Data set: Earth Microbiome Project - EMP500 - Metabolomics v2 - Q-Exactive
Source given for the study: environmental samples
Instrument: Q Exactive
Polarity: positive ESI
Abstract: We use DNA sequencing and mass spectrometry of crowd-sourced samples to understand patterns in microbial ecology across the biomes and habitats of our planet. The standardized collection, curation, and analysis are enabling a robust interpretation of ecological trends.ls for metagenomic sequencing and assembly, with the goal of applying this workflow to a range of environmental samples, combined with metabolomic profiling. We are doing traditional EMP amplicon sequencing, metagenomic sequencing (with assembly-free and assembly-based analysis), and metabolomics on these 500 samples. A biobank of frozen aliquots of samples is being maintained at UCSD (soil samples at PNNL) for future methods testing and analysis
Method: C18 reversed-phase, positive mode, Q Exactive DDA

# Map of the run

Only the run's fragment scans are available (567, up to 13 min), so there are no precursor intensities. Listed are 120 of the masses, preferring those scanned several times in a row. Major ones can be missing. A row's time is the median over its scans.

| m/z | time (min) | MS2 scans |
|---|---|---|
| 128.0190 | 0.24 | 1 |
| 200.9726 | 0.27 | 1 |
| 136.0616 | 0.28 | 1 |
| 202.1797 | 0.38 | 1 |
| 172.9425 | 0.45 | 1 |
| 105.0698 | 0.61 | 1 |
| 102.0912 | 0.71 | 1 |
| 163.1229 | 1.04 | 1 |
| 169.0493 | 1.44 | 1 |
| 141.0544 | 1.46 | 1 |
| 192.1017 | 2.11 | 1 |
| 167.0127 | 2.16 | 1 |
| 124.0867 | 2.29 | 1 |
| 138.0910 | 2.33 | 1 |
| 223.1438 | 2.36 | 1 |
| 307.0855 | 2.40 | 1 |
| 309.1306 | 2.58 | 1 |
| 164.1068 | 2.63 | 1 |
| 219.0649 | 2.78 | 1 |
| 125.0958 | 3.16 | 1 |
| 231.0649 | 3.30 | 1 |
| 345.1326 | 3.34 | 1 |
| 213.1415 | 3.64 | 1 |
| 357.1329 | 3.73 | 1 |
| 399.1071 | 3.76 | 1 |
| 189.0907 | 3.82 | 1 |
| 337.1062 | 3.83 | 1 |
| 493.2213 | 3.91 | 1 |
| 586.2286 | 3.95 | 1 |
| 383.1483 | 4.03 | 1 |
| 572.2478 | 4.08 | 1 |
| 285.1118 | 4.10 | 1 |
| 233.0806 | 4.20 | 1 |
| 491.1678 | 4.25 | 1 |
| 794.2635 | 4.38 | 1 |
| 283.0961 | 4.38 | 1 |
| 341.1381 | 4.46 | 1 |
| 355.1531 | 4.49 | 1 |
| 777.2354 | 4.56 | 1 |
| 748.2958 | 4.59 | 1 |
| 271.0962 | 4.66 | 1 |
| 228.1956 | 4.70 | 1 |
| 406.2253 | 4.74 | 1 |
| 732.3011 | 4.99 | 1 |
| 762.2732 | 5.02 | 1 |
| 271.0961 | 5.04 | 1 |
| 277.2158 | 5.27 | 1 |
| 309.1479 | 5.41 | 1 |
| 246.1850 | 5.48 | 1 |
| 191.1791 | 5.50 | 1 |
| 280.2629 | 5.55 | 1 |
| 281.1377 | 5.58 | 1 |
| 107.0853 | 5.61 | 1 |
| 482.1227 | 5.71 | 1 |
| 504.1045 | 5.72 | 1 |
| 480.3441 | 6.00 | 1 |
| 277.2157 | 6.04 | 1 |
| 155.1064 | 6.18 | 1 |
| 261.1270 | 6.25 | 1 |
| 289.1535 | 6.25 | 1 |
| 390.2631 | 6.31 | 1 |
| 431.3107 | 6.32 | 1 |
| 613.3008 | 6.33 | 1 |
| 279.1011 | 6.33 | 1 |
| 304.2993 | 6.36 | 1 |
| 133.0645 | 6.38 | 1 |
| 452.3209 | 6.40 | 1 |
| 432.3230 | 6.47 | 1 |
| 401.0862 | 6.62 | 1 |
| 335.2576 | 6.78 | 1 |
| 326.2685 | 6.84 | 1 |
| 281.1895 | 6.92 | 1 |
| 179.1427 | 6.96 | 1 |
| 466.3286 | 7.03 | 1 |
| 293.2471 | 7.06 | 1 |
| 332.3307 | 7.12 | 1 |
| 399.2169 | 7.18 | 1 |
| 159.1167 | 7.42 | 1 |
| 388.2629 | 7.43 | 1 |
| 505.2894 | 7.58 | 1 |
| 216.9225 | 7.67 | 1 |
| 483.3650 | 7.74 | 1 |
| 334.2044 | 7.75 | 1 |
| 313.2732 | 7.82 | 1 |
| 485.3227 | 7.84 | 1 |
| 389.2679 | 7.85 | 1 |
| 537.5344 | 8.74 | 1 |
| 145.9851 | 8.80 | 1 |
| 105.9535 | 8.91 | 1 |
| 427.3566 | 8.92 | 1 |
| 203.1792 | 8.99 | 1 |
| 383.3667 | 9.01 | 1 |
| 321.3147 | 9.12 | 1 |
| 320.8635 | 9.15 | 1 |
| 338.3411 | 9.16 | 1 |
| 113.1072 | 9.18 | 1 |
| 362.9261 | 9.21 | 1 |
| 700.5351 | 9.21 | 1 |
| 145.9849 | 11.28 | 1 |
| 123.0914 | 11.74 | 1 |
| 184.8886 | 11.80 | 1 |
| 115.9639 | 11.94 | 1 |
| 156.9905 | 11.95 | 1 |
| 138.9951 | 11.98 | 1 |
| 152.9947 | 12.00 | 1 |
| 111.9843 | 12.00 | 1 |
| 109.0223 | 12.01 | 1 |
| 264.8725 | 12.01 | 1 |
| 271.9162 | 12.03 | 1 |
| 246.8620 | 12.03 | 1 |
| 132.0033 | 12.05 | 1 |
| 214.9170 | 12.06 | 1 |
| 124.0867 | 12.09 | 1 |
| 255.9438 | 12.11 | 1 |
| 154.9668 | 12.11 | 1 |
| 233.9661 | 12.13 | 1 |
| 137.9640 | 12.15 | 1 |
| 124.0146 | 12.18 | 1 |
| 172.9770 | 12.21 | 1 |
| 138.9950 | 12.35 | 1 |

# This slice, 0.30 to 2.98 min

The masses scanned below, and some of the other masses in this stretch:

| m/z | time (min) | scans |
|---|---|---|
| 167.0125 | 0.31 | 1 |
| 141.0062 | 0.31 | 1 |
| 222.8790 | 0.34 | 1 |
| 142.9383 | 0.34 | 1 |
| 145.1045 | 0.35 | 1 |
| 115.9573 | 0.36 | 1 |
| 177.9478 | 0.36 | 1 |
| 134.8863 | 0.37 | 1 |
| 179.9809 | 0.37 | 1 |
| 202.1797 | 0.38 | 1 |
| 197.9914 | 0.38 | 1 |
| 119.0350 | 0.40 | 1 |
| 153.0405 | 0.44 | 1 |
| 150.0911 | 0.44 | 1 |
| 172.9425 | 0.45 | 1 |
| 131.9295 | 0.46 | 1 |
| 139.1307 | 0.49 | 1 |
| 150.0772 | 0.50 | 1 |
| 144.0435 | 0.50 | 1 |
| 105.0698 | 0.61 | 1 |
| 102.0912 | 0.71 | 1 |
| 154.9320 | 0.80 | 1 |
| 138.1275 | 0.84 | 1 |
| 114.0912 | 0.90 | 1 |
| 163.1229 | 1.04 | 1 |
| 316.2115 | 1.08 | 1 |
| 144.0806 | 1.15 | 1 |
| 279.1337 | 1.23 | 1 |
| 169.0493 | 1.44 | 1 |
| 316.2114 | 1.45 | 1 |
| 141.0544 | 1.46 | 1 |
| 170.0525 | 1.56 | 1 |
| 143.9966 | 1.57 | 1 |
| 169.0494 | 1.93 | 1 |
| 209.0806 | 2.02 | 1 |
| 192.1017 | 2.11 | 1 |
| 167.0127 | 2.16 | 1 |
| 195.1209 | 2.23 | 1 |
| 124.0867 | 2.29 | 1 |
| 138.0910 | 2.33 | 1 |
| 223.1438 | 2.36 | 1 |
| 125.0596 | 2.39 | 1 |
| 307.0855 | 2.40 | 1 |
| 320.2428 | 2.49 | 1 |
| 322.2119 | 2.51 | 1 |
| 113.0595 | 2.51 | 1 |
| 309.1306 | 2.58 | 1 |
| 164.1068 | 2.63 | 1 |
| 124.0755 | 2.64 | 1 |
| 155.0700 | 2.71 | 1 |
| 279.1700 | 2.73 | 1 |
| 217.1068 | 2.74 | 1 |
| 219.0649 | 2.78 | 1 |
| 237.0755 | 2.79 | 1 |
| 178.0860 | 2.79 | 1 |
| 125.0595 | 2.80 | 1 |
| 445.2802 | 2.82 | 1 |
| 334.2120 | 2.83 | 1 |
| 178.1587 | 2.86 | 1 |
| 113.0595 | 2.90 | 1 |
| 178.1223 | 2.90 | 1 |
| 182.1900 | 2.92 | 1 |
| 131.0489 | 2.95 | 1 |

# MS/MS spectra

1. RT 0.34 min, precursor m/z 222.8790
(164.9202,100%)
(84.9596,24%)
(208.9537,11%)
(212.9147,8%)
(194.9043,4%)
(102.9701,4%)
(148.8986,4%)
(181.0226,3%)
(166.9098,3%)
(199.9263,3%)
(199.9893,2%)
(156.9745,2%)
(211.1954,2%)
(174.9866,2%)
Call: Reads as inorganic or metal-containing ion. Confidence 0.80.

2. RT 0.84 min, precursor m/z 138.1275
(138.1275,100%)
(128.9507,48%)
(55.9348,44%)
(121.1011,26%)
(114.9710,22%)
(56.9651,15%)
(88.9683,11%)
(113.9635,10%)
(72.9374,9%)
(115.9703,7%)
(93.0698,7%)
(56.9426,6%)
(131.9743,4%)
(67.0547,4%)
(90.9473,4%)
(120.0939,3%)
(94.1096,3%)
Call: Composition C9H16N+; not identified further. A better scan would help confirm this. Much of the strong signal is not assigned to this ion.

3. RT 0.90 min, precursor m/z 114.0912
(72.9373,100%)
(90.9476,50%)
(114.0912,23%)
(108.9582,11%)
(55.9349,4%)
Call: Best ion formula, uncertain: C6H12NO+. Much of the strong signal is not assigned to this ion.

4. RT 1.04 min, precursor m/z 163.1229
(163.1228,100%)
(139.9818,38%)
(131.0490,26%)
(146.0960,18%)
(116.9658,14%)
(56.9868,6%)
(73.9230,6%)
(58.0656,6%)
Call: Best ion formula, uncertain: C10H15N2+. A better scan would help confirm this.

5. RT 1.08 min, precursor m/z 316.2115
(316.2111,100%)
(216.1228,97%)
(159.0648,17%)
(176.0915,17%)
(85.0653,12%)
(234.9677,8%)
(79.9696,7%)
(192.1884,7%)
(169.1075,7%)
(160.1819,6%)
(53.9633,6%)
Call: Tentatively COC(=O)CCC(=O)OCCN1C(C)(C)CC(O)CC1(C)C (C16H29NO5, [M+H]+). Confidence 0.62.
Peak formulas, by exact mass: m/z 316.2111 C16H30NO5+ (precursor); m/z 216.1228 C10H18NO4+; m/z 176.0915 C7H14NO4+; m/z 159.0648 C7H11O4+; m/z 85.0653 C5H9O+
Candidates for C16H29NO5 [M+H]+, with the chance of each: COC(=O)CCC(=O)OCCN1C(C)(C)CC(O)CC1(C)C: 0.62; C=C(CC(=O)OC)OOCCN1C(C)(C)CC(O)CC1(C)C: 0.06; COC(=O)CCC(=O)OCCN1C(C)(C)CCC(O)C1(C)C: 0.03; something else: 0.29

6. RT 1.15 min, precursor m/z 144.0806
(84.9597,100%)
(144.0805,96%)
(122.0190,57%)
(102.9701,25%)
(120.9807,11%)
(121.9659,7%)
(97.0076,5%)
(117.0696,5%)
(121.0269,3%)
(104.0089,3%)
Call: Composition C10H10N+; not identified further. A better scan would help confirm this. Much of the strong signal is not assigned to this ion.

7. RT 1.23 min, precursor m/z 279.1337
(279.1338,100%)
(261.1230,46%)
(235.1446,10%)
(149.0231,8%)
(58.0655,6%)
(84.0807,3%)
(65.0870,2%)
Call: Best ion formula, uncertain: C14H19N2O4+. This ion alone may not settle the call. Confidence 0.55.
Peak formulas, by exact mass: m/z 279.1338 C14H19N2O4+ (precursor); m/z 261.1230 C14H17N2O3+ (H2O lost); m/z 235.1446 C13H19N2O2+ (CO2 lost); m/z 149.0231 C8H5O3+; m/z 84.0807 C5H10N+; m/z 58.0655 C3H8N+

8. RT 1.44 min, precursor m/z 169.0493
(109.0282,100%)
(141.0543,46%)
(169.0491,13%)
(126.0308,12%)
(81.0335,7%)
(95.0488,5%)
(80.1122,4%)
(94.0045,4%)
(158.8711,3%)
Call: C8H9O4+; most likely C8H8O4 as [M+H]+. No structure assigned. A better scan would help confirm this. Confidence 0.79.
Peak formulas, by exact mass: m/z 169.0491 C8H9O4+ (precursor); m/z 141.0543 C7H9O3+ (CO lost); m/z 126.0308 C6H6O3+•; m/z 109.0282 C6H5O2+ (C2H4O2 lost); m/z 95.0488 C6H7O+ (C2H2O3 lost); m/z 81.0335 C5H5O+ (C3H4O3 lost)

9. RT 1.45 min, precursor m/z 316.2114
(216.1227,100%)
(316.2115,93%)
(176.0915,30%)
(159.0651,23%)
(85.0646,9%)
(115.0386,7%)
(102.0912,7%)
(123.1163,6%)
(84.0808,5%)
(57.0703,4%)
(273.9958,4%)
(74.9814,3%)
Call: Tentatively COC(=O)CCC(=O)OCCN1C(C)(C)CC(O)CC1(C)C (C16H29NO5, [M+H]+). Confidence 0.65.
Peak formulas, by exact mass: m/z 316.2115 C16H30NO5+ (precursor); m/z 216.1227 C10H18NO4+; m/z 176.0915 C7H14NO4+; m/z 159.0651 C7H11O4+; m/z 123.1163 C9H15+; m/z 115.0386 C5H7O3+; m/z 102.0912 C5H12NO+; m/z 85.0646 C5H9O+; m/z 84.0808 C5H10N+
Candidates for C16H29NO5 [M+H]+, with the chance of each: COC(=O)CCC(=O)OCCN1C(C)(C)CC(O)CC1(C)C: 0.65; C=C(CC(=O)OC)OOCCN1C(C)(C)CC(O)CC1(C)C: 0.06; COC(=O)CCC(=O)OCCN1C(C)(C)CCC(O)C1(C)C: 0.03; something else: 0.26

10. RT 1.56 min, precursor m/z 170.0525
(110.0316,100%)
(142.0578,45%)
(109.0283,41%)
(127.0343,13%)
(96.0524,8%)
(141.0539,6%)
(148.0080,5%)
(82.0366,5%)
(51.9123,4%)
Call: Best ion formula, uncertain: C8H9O4+. What was isolated is the M+1 isotope of that ion.

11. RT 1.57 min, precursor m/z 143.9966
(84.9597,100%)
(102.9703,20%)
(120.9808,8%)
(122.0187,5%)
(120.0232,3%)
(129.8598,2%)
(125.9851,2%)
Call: Reads as inorganic or metal-containing ion. Confidence 0.80.

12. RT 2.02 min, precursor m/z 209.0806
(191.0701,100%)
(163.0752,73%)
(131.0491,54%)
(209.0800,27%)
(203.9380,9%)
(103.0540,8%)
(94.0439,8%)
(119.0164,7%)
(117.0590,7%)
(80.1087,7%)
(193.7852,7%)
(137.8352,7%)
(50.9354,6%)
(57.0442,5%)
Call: C11H13O4+; most likely C11H12O4 as [M+H]+. No structure assigned. Confidence 0.81.
Peak formulas, by exact mass: m/z 209.0800 C11H13O4+ (precursor); m/z 191.0701 C11H11O3+ (H2O lost); m/z 163.0752 C10H11O2+ (CH2O2 lost); m/z 131.0491 C9H7O+ (C2H6O3 lost); m/z 103.0540 C8H7+

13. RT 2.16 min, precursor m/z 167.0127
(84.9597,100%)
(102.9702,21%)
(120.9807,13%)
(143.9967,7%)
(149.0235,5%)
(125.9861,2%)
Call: Reads as inorganic or metal-containing ion. Confidence 0.80.

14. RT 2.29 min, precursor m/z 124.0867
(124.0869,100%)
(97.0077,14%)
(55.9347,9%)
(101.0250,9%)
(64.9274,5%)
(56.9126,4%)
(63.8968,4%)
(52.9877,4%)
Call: Best ion formula, uncertain: C6H10N3+. A better scan would help confirm this.

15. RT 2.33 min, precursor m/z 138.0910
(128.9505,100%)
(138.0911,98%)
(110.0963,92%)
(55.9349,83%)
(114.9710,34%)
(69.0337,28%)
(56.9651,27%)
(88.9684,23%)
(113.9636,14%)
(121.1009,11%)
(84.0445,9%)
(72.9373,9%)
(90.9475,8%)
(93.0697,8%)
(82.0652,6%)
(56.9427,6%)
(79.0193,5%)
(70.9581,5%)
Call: Composition C8H12NO+; not identified further. Much of the strong signal is not assigned to this ion.

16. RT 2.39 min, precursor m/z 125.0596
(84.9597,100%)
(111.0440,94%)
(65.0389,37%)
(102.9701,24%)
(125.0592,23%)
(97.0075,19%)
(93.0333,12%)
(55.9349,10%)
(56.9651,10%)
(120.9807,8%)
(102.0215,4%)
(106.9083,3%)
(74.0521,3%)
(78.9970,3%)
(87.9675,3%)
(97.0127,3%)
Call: Composition C7H9O2+; not identified further. A better scan would help confirm this.

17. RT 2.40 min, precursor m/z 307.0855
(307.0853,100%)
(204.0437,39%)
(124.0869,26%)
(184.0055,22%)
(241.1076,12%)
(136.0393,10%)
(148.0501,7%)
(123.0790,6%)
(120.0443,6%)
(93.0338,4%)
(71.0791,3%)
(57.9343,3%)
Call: [M+H]+ of C13H14N4O3S, probably Cc1cc(C)nc(NS(=O)(=O)c2ccc(NC=O)cc2)n1. Confidence 0.72.
Peak formulas, by exact mass: m/z 307.0853 C13H15N4O3S+ (precursor); m/z 241.1076 C13H13N4O+ (H2O2S lost); m/z 204.0437 C6H10N3O3S+; m/z 184.0055 C7H6NO3S+ (piece *S(=O)(=O)c1ccc(NC=O)cc1); m/z 148.0501 C7H6N3O+; m/z 136.0393 C7H6NO2+; m/z 124.0869 C6H10N3+ (piece *Nc1nc(C)cc(C)n1); m/z 123.0790 C6H9N3+•; m/z 120.0443 C7H6NO+ (piece *c1ccc(NC=O)cc1); m/z 93.0338 C6H5O+
Candidates for C13H14N4O3S [M+H]+, with the chance of each: Cc1cc(C)nc(NS(=O)(=O)c2ccc(NC=O)cc2)n1: 0.72; something else: 0.28

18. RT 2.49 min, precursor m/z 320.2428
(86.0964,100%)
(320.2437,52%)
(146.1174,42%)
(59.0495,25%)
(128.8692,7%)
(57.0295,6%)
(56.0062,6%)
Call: Best ion formula, uncertain: C16H34NO5+. This ion alone may not settle the call. Confidence 0.67.
Peak formulas, by exact mass: m/z 320.2437 C16H34NO5+ (precursor); m/z 146.1174 C7H16NO2+; m/z 86.0964 C5H12N+; m/z 59.0495 C3H7O+

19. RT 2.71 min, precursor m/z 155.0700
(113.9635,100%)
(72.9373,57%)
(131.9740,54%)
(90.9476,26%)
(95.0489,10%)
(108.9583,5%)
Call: Composition C8H11O3+; not identified further. Possibly formed in the source. Much of the strong signal is not assigned to this ion.

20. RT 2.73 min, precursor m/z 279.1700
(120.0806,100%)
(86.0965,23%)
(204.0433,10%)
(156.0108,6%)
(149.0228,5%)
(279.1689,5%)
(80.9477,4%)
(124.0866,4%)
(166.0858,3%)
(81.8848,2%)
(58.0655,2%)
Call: C15H23N2O3+; most likely C15H22N2O3 as [M+H]+. No structure assigned. Confidence 0.93. Likely class: Carboxylic acids and derivatives.
Peak formulas, by exact mass: m/z 279.1689 C15H23N2O3+ (precursor); m/z 149.0228 C8H5O3+; m/z 120.0806 C8H10N+; m/z 86.0965 C5H12N+
Candidates for C15H22N2O3 [M+H]+, with the chance of each: H-Leu-Phe-OH, CC(C)CC(N)C(=O)NC(Cc1ccccc1)C(=O)O: 0.12; H-Phe-Leu-OH, CC(C)CC(NC(=O)C(N)Cc1ccccc1)C(=O)O: 0.06; H-Ile-Phe, CCC(C)C(N)C(=O)NC(Cc1ccccc1)C(=O)O: 0.05; Phenylalanylisoleucine, CCC(C)C(NC(=O)C(N)Cc1ccccc1)C(=O)O: 0.03; something else: 0.74

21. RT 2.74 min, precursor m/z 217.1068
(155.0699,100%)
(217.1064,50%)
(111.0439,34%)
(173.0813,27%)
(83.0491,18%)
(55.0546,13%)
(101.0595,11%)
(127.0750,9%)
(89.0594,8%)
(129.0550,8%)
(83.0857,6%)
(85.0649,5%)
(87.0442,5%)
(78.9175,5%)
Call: C10H17O5+; most likely C10H16O5 as [M+H]+. No structure assigned. Confidence 0.88.
Peak formulas, by exact mass: m/z 217.1064 C10H17O5+ (precursor); m/z 173.0813 C8H13O4+ (C2H4O lost); m/z 155.0699 C8H11O3+ (C2H6O2 lost); m/z 129.0550 C6H9O3+ (C4H8O2 lost); m/z 127.0750 C7H11O2+ (C3H6O3 lost); m/z 111.0439 C6H7O2+; m/z 101.0595 C5H9O2+; m/z 89.0594 C4H9O2+; m/z 87.0442 C4H7O2+; m/z 85.0649 C5H9O+; m/z 83.0857 C6H11+; m/z 83.0491 C5H7O+; m/z 55.0546 C4H7+

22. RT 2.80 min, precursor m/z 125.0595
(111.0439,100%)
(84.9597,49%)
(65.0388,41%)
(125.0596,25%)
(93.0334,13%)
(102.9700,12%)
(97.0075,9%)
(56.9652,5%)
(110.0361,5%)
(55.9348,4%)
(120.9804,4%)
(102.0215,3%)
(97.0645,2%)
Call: C7H9O2+; most likely C7H8O2 as [M+H]+. No structure assigned. A better scan would help confirm this. Confidence 0.72.
Peak formulas, by exact mass: m/z 125.0596 C7H9O2+ (precursor); m/z 111.0439 C6H7O2+ (CH2 lost); m/z 93.0334 C6H5O+ (CH4O lost); m/z 65.0388 C5H5+ (C2H4O2 lost)

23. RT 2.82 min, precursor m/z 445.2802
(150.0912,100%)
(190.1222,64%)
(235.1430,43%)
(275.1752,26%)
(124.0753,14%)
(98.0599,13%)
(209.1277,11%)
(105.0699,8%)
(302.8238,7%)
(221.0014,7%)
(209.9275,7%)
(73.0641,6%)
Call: Small ions: 150.0912 C9H12NO+, 124.0753 C7H10NO+, 105.0699 C8H9+, 98.0599 C5H8NO+.

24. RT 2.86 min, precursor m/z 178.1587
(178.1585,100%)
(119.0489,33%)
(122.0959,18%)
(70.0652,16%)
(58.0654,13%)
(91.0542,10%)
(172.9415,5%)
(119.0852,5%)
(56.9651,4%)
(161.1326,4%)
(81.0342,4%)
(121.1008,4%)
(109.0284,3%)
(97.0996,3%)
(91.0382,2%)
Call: C12H20N+; most likely C12H19N as [M+H]+. No structure assigned. Confidence 0.77.
Peak formulas, by exact mass: m/z 178.1585 C12H20N+ (precursor); m/z 161.1326 C12H17+ (NH3 lost); m/z 122.0959 C8H12N+ (C4H8 lost); m/z 121.1008 C9H13+ (C3H7N lost); m/z 119.0852 C9H11+ (C3H9N lost); m/z 91.0542 C7H7+ (C5H13N lost); m/z 70.0652 C4H8N+; m/z 58.0654 C3H8N+

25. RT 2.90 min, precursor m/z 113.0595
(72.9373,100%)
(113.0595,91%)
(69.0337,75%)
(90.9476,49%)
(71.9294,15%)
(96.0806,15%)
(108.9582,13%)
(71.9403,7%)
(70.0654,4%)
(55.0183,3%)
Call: Composition C6H9O2+; not identified further. Much of the strong signal is not assigned to this ion.

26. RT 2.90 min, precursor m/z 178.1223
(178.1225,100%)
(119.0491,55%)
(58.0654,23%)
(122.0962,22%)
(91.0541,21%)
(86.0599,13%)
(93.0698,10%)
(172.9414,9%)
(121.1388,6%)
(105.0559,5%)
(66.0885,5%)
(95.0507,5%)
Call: C11H16NO+; most likely C11H15NO as [M+H]+. No structure assigned. Confidence 0.96.
Peak formulas, by exact mass: m/z 178.1225 C11H16NO+ (precursor); m/z 122.0962 C8H12N+ (C3H4O lost); m/z 119.0491 C8H7O+ (C3H9N lost); m/z 93.0698 C7H9+ (C4H7NO lost); m/z 91.0541 C7H7+ (C4H9NO lost); m/z 86.0599 C4H8NO+ (C7H8 lost); m/z 58.0654 C3H8N+
Candidates for C11H15NO [M+H]+, with the chance of each: 4-methyl-N-propylbenzamide, CCCNC(=O)c1ccc(C)cc1: 0.11; 3-methyl-N-propylbenzamide, CCCNC(=O)c1cccc(C)c1: 0.06; something else: 0.83

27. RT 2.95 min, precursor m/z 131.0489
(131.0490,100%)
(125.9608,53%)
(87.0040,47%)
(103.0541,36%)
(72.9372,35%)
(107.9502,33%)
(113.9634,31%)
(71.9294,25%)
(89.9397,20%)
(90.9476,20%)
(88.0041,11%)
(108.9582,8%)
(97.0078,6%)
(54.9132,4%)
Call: Composition C9H7O+; not identified further. Much of the strong signal is not assigned to this ion.

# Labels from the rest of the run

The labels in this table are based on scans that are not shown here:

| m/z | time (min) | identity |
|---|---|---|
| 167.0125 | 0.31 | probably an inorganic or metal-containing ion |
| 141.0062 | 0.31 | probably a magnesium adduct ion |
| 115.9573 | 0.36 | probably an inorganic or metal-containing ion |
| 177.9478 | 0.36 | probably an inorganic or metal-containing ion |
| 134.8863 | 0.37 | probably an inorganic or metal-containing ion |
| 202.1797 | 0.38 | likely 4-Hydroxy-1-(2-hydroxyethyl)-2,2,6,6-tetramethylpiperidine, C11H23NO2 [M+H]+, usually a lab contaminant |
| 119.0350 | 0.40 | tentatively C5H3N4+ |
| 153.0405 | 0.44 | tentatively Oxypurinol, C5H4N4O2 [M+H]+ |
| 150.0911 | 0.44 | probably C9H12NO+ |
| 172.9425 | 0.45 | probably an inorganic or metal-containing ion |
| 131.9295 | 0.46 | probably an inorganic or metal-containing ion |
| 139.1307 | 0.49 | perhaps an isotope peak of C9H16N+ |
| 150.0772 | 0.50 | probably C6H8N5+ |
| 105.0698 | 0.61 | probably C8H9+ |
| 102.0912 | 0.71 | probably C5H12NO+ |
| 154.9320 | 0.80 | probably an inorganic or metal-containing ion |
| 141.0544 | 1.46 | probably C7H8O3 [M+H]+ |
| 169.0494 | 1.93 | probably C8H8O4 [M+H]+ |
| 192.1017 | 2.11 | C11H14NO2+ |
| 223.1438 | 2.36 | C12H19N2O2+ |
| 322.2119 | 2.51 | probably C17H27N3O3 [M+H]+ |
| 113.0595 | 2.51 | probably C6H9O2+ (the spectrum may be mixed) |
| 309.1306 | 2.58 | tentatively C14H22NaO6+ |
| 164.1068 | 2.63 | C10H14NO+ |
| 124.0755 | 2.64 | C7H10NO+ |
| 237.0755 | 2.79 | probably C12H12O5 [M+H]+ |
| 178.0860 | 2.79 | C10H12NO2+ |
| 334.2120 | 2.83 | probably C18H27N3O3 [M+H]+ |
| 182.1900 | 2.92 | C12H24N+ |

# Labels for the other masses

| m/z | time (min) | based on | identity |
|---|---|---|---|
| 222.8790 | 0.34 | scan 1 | probably an inorganic or metal-containing ion |
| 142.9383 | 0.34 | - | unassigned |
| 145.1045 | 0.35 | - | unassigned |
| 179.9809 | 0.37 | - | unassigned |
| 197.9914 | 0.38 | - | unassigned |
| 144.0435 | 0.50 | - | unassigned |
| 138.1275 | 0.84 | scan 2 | probably C9H16N+ (the spectrum may be mixed) |
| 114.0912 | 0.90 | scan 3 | tentatively C6H12NO+ (the spectrum may be mixed) |
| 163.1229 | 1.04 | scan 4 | tentatively C10H15N2+ |
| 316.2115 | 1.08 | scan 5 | tentatively COC(=O)CCC(=O)OCCN1C(C)(C)CC(O)CC1(C)C, C16H29NO5 [M+H]+, usually a lab contaminant |
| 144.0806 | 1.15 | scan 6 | probably C10H10N+ (the spectrum may be mixed) |
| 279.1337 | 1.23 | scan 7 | tentatively C14H19N2O4+ |
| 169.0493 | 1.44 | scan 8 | probably C8H8O4 [M+H]+ |
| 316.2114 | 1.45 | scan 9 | tentatively COC(=O)CCC(=O)OCCN1C(C)(C)CC(O)CC1(C)C, C16H29NO5 [M+H]+, usually a lab contaminant |
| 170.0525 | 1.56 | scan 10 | perhaps an isotope peak of C8H9O4+ |
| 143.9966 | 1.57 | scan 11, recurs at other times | probably an inorganic or metal-containing ion (perhaps background, or a peak's tail) |
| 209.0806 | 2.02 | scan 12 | probably C11H12O4 [M+H]+ |
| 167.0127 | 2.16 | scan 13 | probably an inorganic or metal-containing ion |
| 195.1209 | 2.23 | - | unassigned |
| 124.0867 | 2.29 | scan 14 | tentatively C6H10N3+ |
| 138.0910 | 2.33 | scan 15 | probably C8H12NO+ (the spectrum may be mixed) |
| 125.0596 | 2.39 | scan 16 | probably C7H9O2+ |
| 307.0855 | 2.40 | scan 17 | likely Cc1cc(C)nc(NS(=O)(=O)c2ccc(NC=O)cc2)n1, C13H14N4O3S [M+H]+ |
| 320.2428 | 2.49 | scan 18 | tentatively C16H34NO5+ |
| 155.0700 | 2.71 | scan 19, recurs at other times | probably C8H11O3+ (the spectrum may be mixed) (perhaps background, or a peak's tail) |
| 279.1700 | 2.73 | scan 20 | probably C15H22N2O3 [M+H]+ |
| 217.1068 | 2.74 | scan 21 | probably C10H16O5 [M+H]+ |
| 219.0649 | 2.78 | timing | probably [M+H-H2O]+ of the molecule that gives 237.0755 (C12H12O5) |
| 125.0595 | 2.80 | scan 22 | probably C7H8O2 [M+H]+ |
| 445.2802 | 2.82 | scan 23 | unassigned |
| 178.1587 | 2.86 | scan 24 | probably C12H19N [M+H]+ |
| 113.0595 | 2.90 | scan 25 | probably C6H9O2+ (the spectrum may be mixed) |
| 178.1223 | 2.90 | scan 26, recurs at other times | probably C11H15NO [M+H]+ (perhaps background, or a peak's tail) |
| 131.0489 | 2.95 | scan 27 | probably C9H7O+ (the spectrum may be mixed) |

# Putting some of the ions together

- At 2.79 min, 2 masses probably come from one molecule, C12H12O5: 237.0755 [M+H]+ and 219.0649 [M+H-H2O]+.